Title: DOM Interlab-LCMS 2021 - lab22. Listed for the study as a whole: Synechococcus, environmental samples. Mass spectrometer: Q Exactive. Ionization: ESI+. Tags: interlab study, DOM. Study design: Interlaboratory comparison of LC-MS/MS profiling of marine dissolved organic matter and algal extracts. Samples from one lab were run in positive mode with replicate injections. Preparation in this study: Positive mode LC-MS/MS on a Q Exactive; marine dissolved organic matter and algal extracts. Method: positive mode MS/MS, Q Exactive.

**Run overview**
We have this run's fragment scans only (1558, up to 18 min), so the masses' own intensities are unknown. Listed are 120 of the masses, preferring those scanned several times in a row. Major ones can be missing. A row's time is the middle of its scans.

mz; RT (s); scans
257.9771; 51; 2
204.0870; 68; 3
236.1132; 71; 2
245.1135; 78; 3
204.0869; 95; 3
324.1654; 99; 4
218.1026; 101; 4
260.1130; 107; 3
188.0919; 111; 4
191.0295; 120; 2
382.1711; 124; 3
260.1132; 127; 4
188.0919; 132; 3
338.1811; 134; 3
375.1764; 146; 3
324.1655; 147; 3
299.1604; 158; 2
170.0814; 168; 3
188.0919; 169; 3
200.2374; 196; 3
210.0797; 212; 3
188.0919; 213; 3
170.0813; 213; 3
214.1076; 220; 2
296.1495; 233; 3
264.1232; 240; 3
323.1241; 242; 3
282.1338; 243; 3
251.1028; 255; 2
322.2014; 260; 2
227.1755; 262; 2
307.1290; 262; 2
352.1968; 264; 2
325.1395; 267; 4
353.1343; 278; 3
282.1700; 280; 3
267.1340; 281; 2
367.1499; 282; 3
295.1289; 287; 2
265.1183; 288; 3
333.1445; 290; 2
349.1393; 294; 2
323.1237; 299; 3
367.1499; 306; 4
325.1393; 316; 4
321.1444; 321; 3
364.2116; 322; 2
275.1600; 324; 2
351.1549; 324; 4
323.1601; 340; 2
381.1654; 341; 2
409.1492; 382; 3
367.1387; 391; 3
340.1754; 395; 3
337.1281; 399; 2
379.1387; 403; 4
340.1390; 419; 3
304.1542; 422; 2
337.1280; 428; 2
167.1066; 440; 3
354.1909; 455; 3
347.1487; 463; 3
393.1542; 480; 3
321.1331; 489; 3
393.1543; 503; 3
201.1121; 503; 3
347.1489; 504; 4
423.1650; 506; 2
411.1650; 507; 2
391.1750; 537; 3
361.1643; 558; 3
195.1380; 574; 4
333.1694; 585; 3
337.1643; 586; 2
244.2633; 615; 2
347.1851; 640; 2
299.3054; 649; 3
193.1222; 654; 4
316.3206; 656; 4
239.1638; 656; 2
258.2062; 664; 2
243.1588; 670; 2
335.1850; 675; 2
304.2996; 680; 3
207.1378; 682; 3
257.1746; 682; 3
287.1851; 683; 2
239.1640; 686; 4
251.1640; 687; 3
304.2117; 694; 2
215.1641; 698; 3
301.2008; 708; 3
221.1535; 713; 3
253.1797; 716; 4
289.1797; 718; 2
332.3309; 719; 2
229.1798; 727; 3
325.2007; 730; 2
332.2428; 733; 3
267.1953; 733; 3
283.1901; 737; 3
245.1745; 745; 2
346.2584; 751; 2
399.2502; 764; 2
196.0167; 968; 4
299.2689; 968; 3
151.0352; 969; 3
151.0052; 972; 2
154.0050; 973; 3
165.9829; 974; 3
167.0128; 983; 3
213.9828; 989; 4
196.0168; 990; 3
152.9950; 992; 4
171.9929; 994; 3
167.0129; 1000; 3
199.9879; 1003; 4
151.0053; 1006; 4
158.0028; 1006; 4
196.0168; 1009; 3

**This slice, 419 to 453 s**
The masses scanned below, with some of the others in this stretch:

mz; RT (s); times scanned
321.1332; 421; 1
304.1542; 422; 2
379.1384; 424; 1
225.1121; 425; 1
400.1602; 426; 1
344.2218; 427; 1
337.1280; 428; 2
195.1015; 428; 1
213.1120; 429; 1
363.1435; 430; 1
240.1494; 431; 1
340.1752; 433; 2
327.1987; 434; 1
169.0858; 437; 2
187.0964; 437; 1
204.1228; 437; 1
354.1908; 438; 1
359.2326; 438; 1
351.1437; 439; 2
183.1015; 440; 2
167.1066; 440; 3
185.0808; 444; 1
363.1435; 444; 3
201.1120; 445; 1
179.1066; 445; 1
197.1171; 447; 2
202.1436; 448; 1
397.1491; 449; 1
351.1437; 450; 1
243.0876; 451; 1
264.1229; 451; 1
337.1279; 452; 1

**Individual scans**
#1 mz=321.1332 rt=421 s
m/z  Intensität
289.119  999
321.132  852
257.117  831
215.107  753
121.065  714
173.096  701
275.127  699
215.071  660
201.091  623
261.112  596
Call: Ion C17H21O6+, likely [M+H]+ of C17H20O6; structure open.
Annotated peaks:
121.065: C8H9O+
173.096: C12H13O+
201.091: C13H13O2+
215.071: C13H11O3+
215.107: C14H15O2+
257.117: C16H17O3+ loss of CH2O2 + H2O
261.112: C15H17O4+ loss of C2H4O2
275.127: C16H19O4+ loss of CH2O2
321.132: C17H21O6+ precursor
Ranked candidates for C17H20O6 [M+H]+:
26% Oidiolactone A, COC1OC(=O)C=C2C3(C)CCCC4(C)C(=O)OC(C43)C3OC213
12% Oidiolactone I, COC(=O)C=C1C2(C)CCCC3(C)C(=O)OC(C32)C2OC12C=O
9% CC1(C)CC2(O)C(=O)OC3OC45CCCC46C(CC1C326)OC5=O
5% CCC1OC(=O)C2=C1CC1OC(=O)C3(C)C(O)C4OC4C2(C)C13
4% CC(C)(C)C12CC3OC(=O)C4(CCCC34C13COC(=O)C3=O)O2
44% not listed

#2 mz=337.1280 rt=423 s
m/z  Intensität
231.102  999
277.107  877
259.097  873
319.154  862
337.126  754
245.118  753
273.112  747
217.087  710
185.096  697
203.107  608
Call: Ion formula probably C17H21O7+.
Annotated peaks:
185.096: C13H13O+
203.107: C13H15O2+
217.087: C13H13O3+
231.102: C14H15O3+
245.118: C15H17O3+ loss of C2H4O4
259.097: C15H15O4+ loss of C2H6O3
273.112: C16H17O4+ loss of CH2O2 + H2O
277.107: C15H17O5+ loss of C2H4O2
337.126: C17H21O7+ precursor

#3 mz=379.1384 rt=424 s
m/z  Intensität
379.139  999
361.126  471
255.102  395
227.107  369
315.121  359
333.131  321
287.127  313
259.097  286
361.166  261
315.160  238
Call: Composition C19H23O8+; not identified further.
Annotated peaks:
227.107: C15H15O2+
255.102: C16H15O3+
259.097: C15H15O4+
287.127: C17H19O4+ loss of C2H4O4
379.139: C19H23O8+ precursor

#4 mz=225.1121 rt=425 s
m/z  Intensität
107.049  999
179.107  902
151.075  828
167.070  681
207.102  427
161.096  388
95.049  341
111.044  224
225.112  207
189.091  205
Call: Composition C12H17O4+; not identified further.
Annotated peaks:
95.049: C6H7O+
107.049: C7H7O+
111.044: C6H7O2+
151.075: C9H11O2+ loss of C3H6O2
161.096: C11H13O+ loss of CH2O2 + H2O
167.070: C9H11O3+ loss of C3H6O
179.107: C11H15O2+ loss of CH2O2
189.091: C12H13O2+ loss of 2 H2O
207.102: C12H15O3+ loss of H2O
225.112: C12H17O4+ precursor

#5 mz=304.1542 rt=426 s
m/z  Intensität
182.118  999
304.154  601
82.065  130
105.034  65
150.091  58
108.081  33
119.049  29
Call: [M+H]+ of Cocaine (C17H21NO4); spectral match. c1ccccc1C(=O)OC1CC2CCC(C1C(=O)OC)N2C.
Annotated peaks:
82.065: C5H8N+
105.034: C7H5O+ benzoyl
108.081: C7H10N+
119.049: C8H7O+
150.091: C9H12NO+
182.118: C10H16NO2+ (*C1CC2CCC(C1C(=O)OC)N2C)
304.154: C17H22NO4+ precursor

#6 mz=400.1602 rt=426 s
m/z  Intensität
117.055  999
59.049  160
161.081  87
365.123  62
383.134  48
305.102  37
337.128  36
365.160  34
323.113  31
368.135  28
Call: Ion formula probably C18H26NO9+.
Annotated peaks:
59.049: C3H7O+
117.055: C5H9O3+
161.081: C7H13O4+
365.123: C18H21O8+ loss of H2O + NH3
383.134: C18H23O9+ loss of NH3

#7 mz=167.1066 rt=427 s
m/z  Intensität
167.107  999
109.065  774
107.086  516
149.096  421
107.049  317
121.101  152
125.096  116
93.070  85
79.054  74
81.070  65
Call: Composition C10H15O2+; not identified further.
Annotated peaks:
79.054: C6H7+ loss of C4H8O2
81.070: C6H9+ loss of C4H6O2
93.070: C7H9+ loss of C3H6O2
107.049: C7H7O+ loss of C3H8O
107.086: C8H11+ loss of C2H4O2
109.065: C7H9O+ loss of C3H6O
121.101: C9H13+ loss of CH2O2
125.096: C8H13O+ loss of C2H2O
149.096: C10H13O+ loss of H2O
167.107: C10H15O2+ precursor

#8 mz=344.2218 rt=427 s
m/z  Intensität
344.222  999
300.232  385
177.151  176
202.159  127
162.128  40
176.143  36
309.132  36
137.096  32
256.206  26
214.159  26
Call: Composition C21H30NO3+; not identified further.
Annotated peaks:
137.096: C9H13O+
162.128: C11H16N+
176.143: C12H18N+
177.151: C12H19N+•
202.159: C14H20N+
214.159: C15H20N+
256.206: C18H26N+ loss of C3H4O3
300.232: C20H30NO+ loss of CO2
344.222: C21H30NO3+ precursor

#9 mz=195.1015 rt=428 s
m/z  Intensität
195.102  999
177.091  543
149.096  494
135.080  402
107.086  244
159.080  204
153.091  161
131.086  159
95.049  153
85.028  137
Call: Composition C11H15O3+; not identified further.
Annotated peaks:
85.028: C4H5O2+
95.049: C6H7O+
107.086: C8H11+ loss of C3H4O3
131.086: C10H11+ loss of CH2O2 + H2O
135.080: C9H11O+ loss of C2H4O2
149.096: C10H13O+ loss of CH2O2
153.091: C9H13O2+ loss of C2H2O
159.080: C11H11O+ loss of 2 H2O
177.091: C11H13O2+ loss of H2O
195.102: C11H15O3+ precursor

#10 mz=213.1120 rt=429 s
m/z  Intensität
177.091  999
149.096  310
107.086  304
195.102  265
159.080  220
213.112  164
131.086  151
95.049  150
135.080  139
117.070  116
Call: Ion C11H17O4+, likely [M+H]+ of C11H16O4; structure open.
Annotated peaks:
95.049: C6H7O+
107.086: C8H11+
117.070: C9H9+
131.086: C10H11+
135.080: C9H11O+ loss of C2H6O3
149.096: C10H13O+ loss of CH2O2 + H2O
159.080: C11H11O+ loss of 3 H2O
177.091: C11H13O2+ loss of 2 H2O
195.102: C11H15O3+ loss of H2O
213.112: C11H17O4+ precursor

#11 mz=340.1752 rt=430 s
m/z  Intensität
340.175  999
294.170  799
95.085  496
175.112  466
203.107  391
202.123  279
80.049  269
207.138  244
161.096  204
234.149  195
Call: Ion C17H26NO6+, likely [M+H]+ of C17H25NO6; structure open. Likely class: Carboxylic acids and derivatives.
Annotated peaks:
80.049: C5H6N+
95.085: C7H11+
161.096: C11H13O+
175.112: C12H15O+
202.123: C13H16NO+
203.107: C13H15O2+
207.138: C13H19O2+
234.149: C14H20NO2+
294.170: C16H24NO4+ loss of CH2O2
340.175: C17H26NO6+ precursor

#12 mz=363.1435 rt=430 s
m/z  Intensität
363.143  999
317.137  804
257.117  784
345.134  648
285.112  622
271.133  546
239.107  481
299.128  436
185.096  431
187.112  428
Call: Ion C19H23O7+, likely [M+H]+ of C19H22O7; structure open.
Annotated peaks:
185.096: C13H13O+
187.112: C13H15O+
239.107: C16H15O2+
257.117: C16H17O3+
271.133: C17H19O3+ loss of C2H4O4
285.112: C17H17O4+ loss of C2H6O3
299.128: C18H19O4+ loss of CH2O2 + H2O
345.134: C19H21O6+ loss of H2O
363.143: C19H23O7+ precursor

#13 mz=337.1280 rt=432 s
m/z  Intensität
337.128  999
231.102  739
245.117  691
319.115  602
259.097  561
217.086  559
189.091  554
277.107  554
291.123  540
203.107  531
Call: Composition C17H21O7+; not identified further.
Annotated peaks:
189.091: C12H13O2+
203.107: C13H15O2+
217.086: C13H13O3+
231.102: C14H15O3+
245.117: C15H17O3+ loss of C2H4O4
259.097: C15H15O4+ loss of C2H6O3
277.107: C15H17O5+ loss of C2H4O2
291.123: C16H19O5+ loss of CH2O2
337.128: C17H21O7+ precursor

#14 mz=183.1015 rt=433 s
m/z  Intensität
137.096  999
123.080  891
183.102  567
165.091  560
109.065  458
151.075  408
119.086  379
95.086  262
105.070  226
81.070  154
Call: Composition C10H15O3+; not identified further.
Annotated peaks:
81.070: C6H9+
95.086: C7H11+ loss of C3H4O3
105.070: C8H9+ loss of C2H6O3
109.065: C7H9O+ loss of C3H6O2
119.086: C9H11+ loss of CH2O2 + H2O
123.080: C8H11O+ loss of C2H4O2
137.096: C9H13O+ loss of CH2O2
151.075: C9H11O2+ loss of CH4O
165.091: C10H13O2+ loss of H2O
183.102: C10H15O3+ precursor

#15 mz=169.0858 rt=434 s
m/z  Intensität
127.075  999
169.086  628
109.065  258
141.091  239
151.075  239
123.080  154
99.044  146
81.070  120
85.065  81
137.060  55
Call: Composition C9H13O3+; not identified further.
Annotated peaks:
81.070: C6H9+ loss of C3H4O3
85.065: C5H9O+ loss of C4H4O2
99.044: C5H7O2+ loss of C4H6O
109.065: C7H9O+ loss of C2H4O2
123.080: C8H11O+ loss of CH2O2
127.075: C7H11O2+ loss of C2H2O
137.060: C8H9O2+ loss of CH4O
141.091: C8H13O2+ loss of CO
151.075: C9H11O2+ loss of H2O
169.086: C9H13O3+ precursor

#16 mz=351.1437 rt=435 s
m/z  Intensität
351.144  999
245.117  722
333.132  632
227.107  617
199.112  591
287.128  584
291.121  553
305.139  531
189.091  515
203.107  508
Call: Ion C18H23O7+, likely [M+H]+ of C18H22O7; structure open.
Annotated peaks:
189.091: C12H13O2+
199.112: C14H15O+
203.107: C13H15O2+
227.107: C15H15O2+
245.117: C15H17O3+
287.128: C17H19O4+ loss of CH2O2 + H2O
305.139: C17H21O5+ loss of CH2O2
333.132: C18H21O6+ loss of H2O
351.144: C18H23O7+ precursor

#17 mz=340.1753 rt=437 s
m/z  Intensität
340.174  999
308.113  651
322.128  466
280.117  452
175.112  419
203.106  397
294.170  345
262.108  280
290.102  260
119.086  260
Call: Composition C17H26NO6+; not identified further.
Annotated peaks:
119.086: C9H11+
175.112: C12H15O+
203.106: C13H15O2+
262.108: C14H16NO4+
280.117: C14H18NO5+ loss of C3H8O
294.170: C16H24NO4+ loss of CH2O2
340.174: C17H26NO6+ precursor

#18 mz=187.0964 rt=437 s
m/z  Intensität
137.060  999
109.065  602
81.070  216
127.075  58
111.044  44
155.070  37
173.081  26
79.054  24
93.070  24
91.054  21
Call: Composition C9H15O4+; not identified further.
Annotated peaks:
81.070: C6H9+
109.065: C7H9O+ loss of C2H6O3
111.044: C6H7O2+ loss of C3H8O2
127.075: C7H11O2+ loss of C2H4O2
137.060: C8H9O2+

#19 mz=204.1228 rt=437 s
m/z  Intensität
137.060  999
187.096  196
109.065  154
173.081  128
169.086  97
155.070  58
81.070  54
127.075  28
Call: Composition C9H18NO4+; not identified further.
Annotated peaks:
81.070: C6H9+
109.065: C7H9O+
137.060: C8H9O2+
155.070: C8H11O3+
169.086: C9H13O3+ loss of H2O + NH3
173.081: C8H13O4+ loss of CH5N
187.096: C9H15O4+ loss of NH3

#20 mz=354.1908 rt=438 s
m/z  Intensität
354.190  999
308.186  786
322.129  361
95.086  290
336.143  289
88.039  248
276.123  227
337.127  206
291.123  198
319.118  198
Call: Ion C18H28NO6+, likely [M+H]+ of C18H27NO6; structure open.
Annotated peaks:
88.039: C3H6NO2+
95.086: C7H11+
276.123: C15H18NO4+
291.123: C16H19O5+
308.186: C17H26NO4+ loss of CH2O2
354.190: C18H28NO6+ precursor

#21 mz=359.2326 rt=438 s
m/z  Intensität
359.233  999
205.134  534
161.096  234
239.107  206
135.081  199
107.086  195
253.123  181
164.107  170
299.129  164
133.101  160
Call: Ion C21H31N2O3+, likely [M+H]+ of C21H30N2O3; structure open. This scan alone may not settle the call.
Annotated peaks:
107.086: C8H11+
133.101: C10H13+
135.081: C9H11O+
161.096: C11H13O+
164.107: C10H14NO+
205.134: C12H17N2O+
359.233: C21H31N2O3+ precursor

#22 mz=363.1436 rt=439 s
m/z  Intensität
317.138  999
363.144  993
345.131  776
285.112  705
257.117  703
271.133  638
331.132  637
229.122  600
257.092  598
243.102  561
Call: Ion C19H23O7+, likely [M+H]+ of C19H22O7; structure open.
Annotated peaks:
229.122: C15H17O2+
243.102: C15H15O3+
257.117: C16H17O3+
271.133: C17H19O3+ loss of C2H4O4
285.112: C17H17O4+ loss of C2H6O3
317.138: C18H21O5+ loss of CH2O2
363.144: C19H23O7+ precursor

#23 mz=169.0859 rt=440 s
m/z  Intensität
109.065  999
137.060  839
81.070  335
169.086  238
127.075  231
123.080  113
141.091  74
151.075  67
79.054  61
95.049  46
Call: Composition C9H13O3+; not identified further.
Annotated peaks:
79.054: C6H7+ loss of C3H6O3
81.070: C6H9+ loss of C3H4O3
95.049: C6H7O+ loss of C3H6O2
109.065: C7H9O+ loss of C2H4O2
123.080: C8H11O+ loss of CH2O2
127.075: C7H11O2+ loss of C2H2O
137.060: C8H9O2+ loss of CH4O
141.091: C8H13O2+ loss of CO
151.075: C9H11O2+ loss of H2O
169.086: C9H13O3+ precursor

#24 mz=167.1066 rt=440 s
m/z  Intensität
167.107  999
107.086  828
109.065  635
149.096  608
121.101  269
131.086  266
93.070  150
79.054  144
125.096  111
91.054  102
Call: Composition C10H15O2+; not identified further.
Annotated peaks:
79.054: C6H7+ loss of C4H8O2
91.054: C7H7+ loss of C3H8O2
93.070: C7H9+ loss of C3H6O2
107.086: C8H11+ loss of C2H4O2
109.065: C7H9O+ loss of C3H6O
121.101: C9H13+ loss of CH2O2
125.096: C8H13O+ loss of C2H2O
131.086: C10H11+ loss of 2 H2O
149.096: C10H13O+ loss of H2O
167.107: C10H15O2+ precursor

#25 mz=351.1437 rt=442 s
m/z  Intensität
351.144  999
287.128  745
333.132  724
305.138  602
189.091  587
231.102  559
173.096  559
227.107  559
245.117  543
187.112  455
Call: Ion C18H23O7+, likely [M+H]+ of C18H22O7; structure open.
Annotated peaks:
173.096: C12H13O+
187.112: C13H15O+
189.091: C12H13O2+
227.107: C15H15O2+
231.102: C14H15O3+
245.117: C15H17O3+
287.128: C17H19O4+ loss of CH2O2 + H2O
305.138: C17H21O5+ loss of CH2O2
351.144: C18H23O7+ precursor

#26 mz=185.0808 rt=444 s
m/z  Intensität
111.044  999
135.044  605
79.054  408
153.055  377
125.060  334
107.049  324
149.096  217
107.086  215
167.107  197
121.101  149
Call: Composition C9H13O4+; not identified further.
Annotated peaks:
79.054: C6H7+
107.049: C7H7O+ loss of C2H6O3
107.086: C8H11+ loss of CH2O4
111.044: C6H7O2+ loss of C3H6O2
125.060: C7H9O2+ loss of C2H4O2
135.044: C8H7O2+
153.055: C8H9O3+ loss of CH4O

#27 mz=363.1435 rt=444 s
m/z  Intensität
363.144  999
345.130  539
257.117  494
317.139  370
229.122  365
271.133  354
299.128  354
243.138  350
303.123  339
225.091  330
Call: Ion C19H23O7+, likely [M+H]+ of C19H22O7; structure open.
Annotated peaks:
225.091: C15H13O2+
229.122: C15H17O2+
243.138: C16H19O2+
257.117: C16H17O3+
271.133: C17H19O3+ loss of C2H4O4
299.128: C18H19O4+ loss of CH2O2 + H2O
303.123: C17H19O5+ loss of C2H4O2
317.139: C18H21O5+ loss of CH2O2
363.144: C19H23O7+ precursor

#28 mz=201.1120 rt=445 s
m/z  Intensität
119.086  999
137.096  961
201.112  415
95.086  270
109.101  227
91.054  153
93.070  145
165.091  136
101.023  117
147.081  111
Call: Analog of Azelaic acid (O=C(O)CCCCCCCC(=O)O); mass difference +12.0000, +C. Likely C10H16O4, observed as [M+H]+. The formula is firmer than the structure.
Annotated peaks:
91.054: C7H7+
93.070: C7H9+
95.086: C7H11+
109.101: C8H13+ loss of C2H4O4
119.086: C9H11+
137.096: C9H13O+ loss of CH2O2 + H2O
147.081: C10H11O+ loss of 3 H2O
165.091: C10H13O2+ loss of 2 H2O
201.112: C10H17O4+ precursor

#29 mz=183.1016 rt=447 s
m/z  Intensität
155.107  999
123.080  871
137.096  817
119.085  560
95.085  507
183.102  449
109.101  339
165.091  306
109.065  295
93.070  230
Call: Composition C10H15O3+; not identified further.
Annotated peaks:
93.070: C7H9+ loss of C3H6O3
95.085: C7H11+ loss of C3H4O3
109.065: C7H9O+ loss of C3H6O2
109.101: C8H13+ loss of C2H2O3
119.085: C9H11+ loss of CH2O2 + H2O
123.080: C8H11O+ loss of C2H4O2
137.096: C9H13O+ loss of CH2O2
155.107: C9H15O2+ loss of CO
165.091: C10H13O2+ loss of H2O
183.102: C10H15O3+ precursor

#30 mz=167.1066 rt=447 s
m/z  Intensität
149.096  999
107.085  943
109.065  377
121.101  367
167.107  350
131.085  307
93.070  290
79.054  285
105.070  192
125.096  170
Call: Composition C10H15O2+; not identified further. May be an in-source fragment.
Annotated peaks:
79.054: C6H7+ loss of C4H8O2
93.070: C7H9+ loss of C3H6O2
105.070: C8H9+ loss of C2H6O2
107.085: C8H11+ loss of C2H4O2
109.065: C7H9O+ loss of C3H6O
121.101: C9H13+ loss of CH2O2
125.096: C8H13O+ loss of C2H2O
131.085: C10H11+ loss of 2 H2O
149.096: C10H13O+ loss of H2O
167.107: C10H15O2+ precursor

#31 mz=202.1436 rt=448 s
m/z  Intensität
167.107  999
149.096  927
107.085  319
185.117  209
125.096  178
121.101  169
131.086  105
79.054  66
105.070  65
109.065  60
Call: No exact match. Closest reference: a known compound, CC(C)(O)C1CC=C(CCO)C(O)C1 ([M+NH4]+ 218.1751), shifted by -16.0313 (-CH4). So [M+NH4]+ of C10H16O3. Treat the relationship as a lead only.
Annotated peaks:
79.054: C6H7+
105.070: C8H9+
107.085: C8H11+
109.065: C7H9O+
121.101: C9H13+
125.096: C8H13O+ loss of C2H7NO2
131.086: C10H11+
149.096: C10H13O+ loss of 2 H2O + NH3
167.107: C10H15O2+ loss of H2O + NH3

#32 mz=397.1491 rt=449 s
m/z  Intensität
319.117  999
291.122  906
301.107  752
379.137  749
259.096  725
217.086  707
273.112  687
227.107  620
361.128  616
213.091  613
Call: Ion C19H25O9+, likely [M+H]+ of C19H24O9; structure open.
Annotated peaks:
213.091: C14H13O2+
217.086: C13H13O3+
227.107: C15H15O2+
259.096: C15H15O4+
273.112: C16H17O4+
291.122: C16H19O5+
301.107: C17H17O5+
319.117: C17H19O6+ loss of C2H6O3
361.128: C19H21O7+ loss of 2 H2O
Ranked candidates for C19H24O9 [M+H]+:
6% Saponaroxin C, COC1(C)C(=O)C(O)(C=O)C(C)=C2C(=O)CCC(=O)OC(C)C(O)C3OC3C21
4% CC1C(=O)OC(O)CC23C4CC(C(C)(C)C)C25C(OC(=O)C5O)OC13C(=O)O4
90% not listed

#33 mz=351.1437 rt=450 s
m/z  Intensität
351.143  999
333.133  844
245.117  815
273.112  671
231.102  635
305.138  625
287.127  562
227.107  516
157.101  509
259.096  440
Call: Composition C18H23O7+; not identified further.
Annotated peaks:
157.101: C12H13+
227.107: C15H15O2+
231.102: C14H15O3+
245.117: C15H17O3+
259.096: C15H15O4+ loss of C3H8O3
273.112: C16H17O4+ loss of C2H6O3
287.127: C17H19O4+ loss of CH2O2 + H2O
305.138: C17H21O5+ loss of CH2O2
333.133: C18H21O6+ loss of H2O
351.143: C18H23O7+ precursor

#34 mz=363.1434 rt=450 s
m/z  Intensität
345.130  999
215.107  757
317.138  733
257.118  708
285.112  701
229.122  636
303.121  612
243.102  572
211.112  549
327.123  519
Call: Ion C19H23O7+, likely [M+H]+ of C19H22O7; structure open.
Annotated peaks:
211.112: C15H15O+
215.107: C14H15O2+
229.122: C15H17O2+
243.102: C15H15O3+
257.118: C16H17O3+
285.112: C17H17O4+ loss of C2H6O3
317.138: C18H21O5+ loss of CH2O2
327.123: C19H19O5+ loss of 2 H2O

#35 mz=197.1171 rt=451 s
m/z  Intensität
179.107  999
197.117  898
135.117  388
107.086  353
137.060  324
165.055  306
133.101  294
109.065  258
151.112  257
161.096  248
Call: Formula C11H16O3, ion [M+H]+. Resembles Loliolide (CC1(C)CC(O)CC2(C)OC(=O)C=C12) but not peak for peak; possibly an isomer. Belongs to Organoheterocyclic compounds > Benzofurans.
Annotated peaks:
107.086: C8H11+ loss of C3H6O3
109.065: C7H9O+ loss of C4H8O2
133.101: C10H13+ loss of CH2O2 + H2O
135.117: C10H15+ loss of CH2O3
137.060: C8H9O2+ loss of C3H8O
151.112: C10H15O+ loss of CH2O2
161.096: C11H13O+ loss of 2 H2O
179.107: C11H15O2+ loss of H2O
197.117: C11H17O3+ precursor

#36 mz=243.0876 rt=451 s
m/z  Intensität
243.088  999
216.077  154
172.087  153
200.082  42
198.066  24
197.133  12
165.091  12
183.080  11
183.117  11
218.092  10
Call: [M+H]+ of C12H10N4O2; best candidate, uncertain: lumichrome, Cc1cc2nc3[nH]c(=O)[nH]c(=O)c3nc2cc1C.
Annotated peaks:
172.087: C10H10N3+ loss of C2HNO2
198.066: C11H8N3O+ loss of CH3NO
200.082: C11H10N3O+ loss of HNCO
216.077: C11H10N3O2+ loss of HCN
243.088: C12H11N4O2+ precursor
Ranked candidates for C12H10N4O2 [M+H]+:
65% lumichrome, Cc1cc2nc3[nH]c(=O)[nH]c(=O)c3nc2cc1C
7% 8,9-dimethyl-1H-pyrimido[5,4-c]cinnoline-2,4-dione, Cc1cc2nnc3c(=O)[nH]c(=O)[nH]c3c2cc1C
28% not listed

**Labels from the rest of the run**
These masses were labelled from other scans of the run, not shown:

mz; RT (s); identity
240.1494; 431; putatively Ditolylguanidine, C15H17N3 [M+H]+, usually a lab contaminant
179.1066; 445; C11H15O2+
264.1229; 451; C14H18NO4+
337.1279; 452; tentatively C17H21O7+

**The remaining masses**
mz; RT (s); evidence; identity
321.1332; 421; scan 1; probably C17H20O6 [M+H]+
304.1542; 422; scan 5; putatively Cocaine, C17H21NO4 [M+H]+
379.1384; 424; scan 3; C19H23O8+
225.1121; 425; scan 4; C12H17O4+
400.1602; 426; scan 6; tentatively C18H26NO9+
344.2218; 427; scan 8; C21H30NO3+
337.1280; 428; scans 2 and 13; tentatively C17H21O7+
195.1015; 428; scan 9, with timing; probably [M+H-H2O]+ of the molecule that gives 213.1120 (C11H16O4)
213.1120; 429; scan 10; probably C11H16O4 [M+H]+
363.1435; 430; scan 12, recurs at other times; probably C19H22O7 [M+H]+ (perhaps background, or a peak's tail)
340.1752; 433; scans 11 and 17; probably C17H25NO6 [M+H]+
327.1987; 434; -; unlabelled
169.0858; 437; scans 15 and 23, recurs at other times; C9H13O3+ (perhaps background, or a peak's tail)
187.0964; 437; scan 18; C9H15O4+
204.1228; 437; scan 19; C9H18NO4+
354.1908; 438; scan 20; probably C18H27NO6 [M+H]+
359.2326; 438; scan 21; probably C21H30N2O3 [M+H]+
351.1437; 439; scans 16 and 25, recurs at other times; probably C18H22O7 [M+H]+ (perhaps background, or a peak's tail)
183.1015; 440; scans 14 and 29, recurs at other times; C10H15O3+ (perhaps background, or a peak's tail)
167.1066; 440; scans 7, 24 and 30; C10H15O2+
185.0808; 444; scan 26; C9H13O4+
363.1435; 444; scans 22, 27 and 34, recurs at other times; probably C19H22O7 [M+H]+ (perhaps background, or a peak's tail)
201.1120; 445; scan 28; probably C10H16O4 [M+H]+
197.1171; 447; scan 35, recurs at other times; tentatively Loliolide or an isomer, C11H16O3 [M+H]+ (perhaps background, or a peak's tail)
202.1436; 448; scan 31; probably C10H16O3 [M+NH4]+
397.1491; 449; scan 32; probably C19H24O9 [M+H]+
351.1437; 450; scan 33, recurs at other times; C18H23O7+ (perhaps background, or a peak's tail)
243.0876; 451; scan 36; tentatively lumichrome, C12H10N4O2 [M+H]+

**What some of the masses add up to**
- At 429 s, 2 masses probably come from one molecule, C11H16O4: 213.1120 [M+H]+ and 195.1015 [M+H-H2O]+.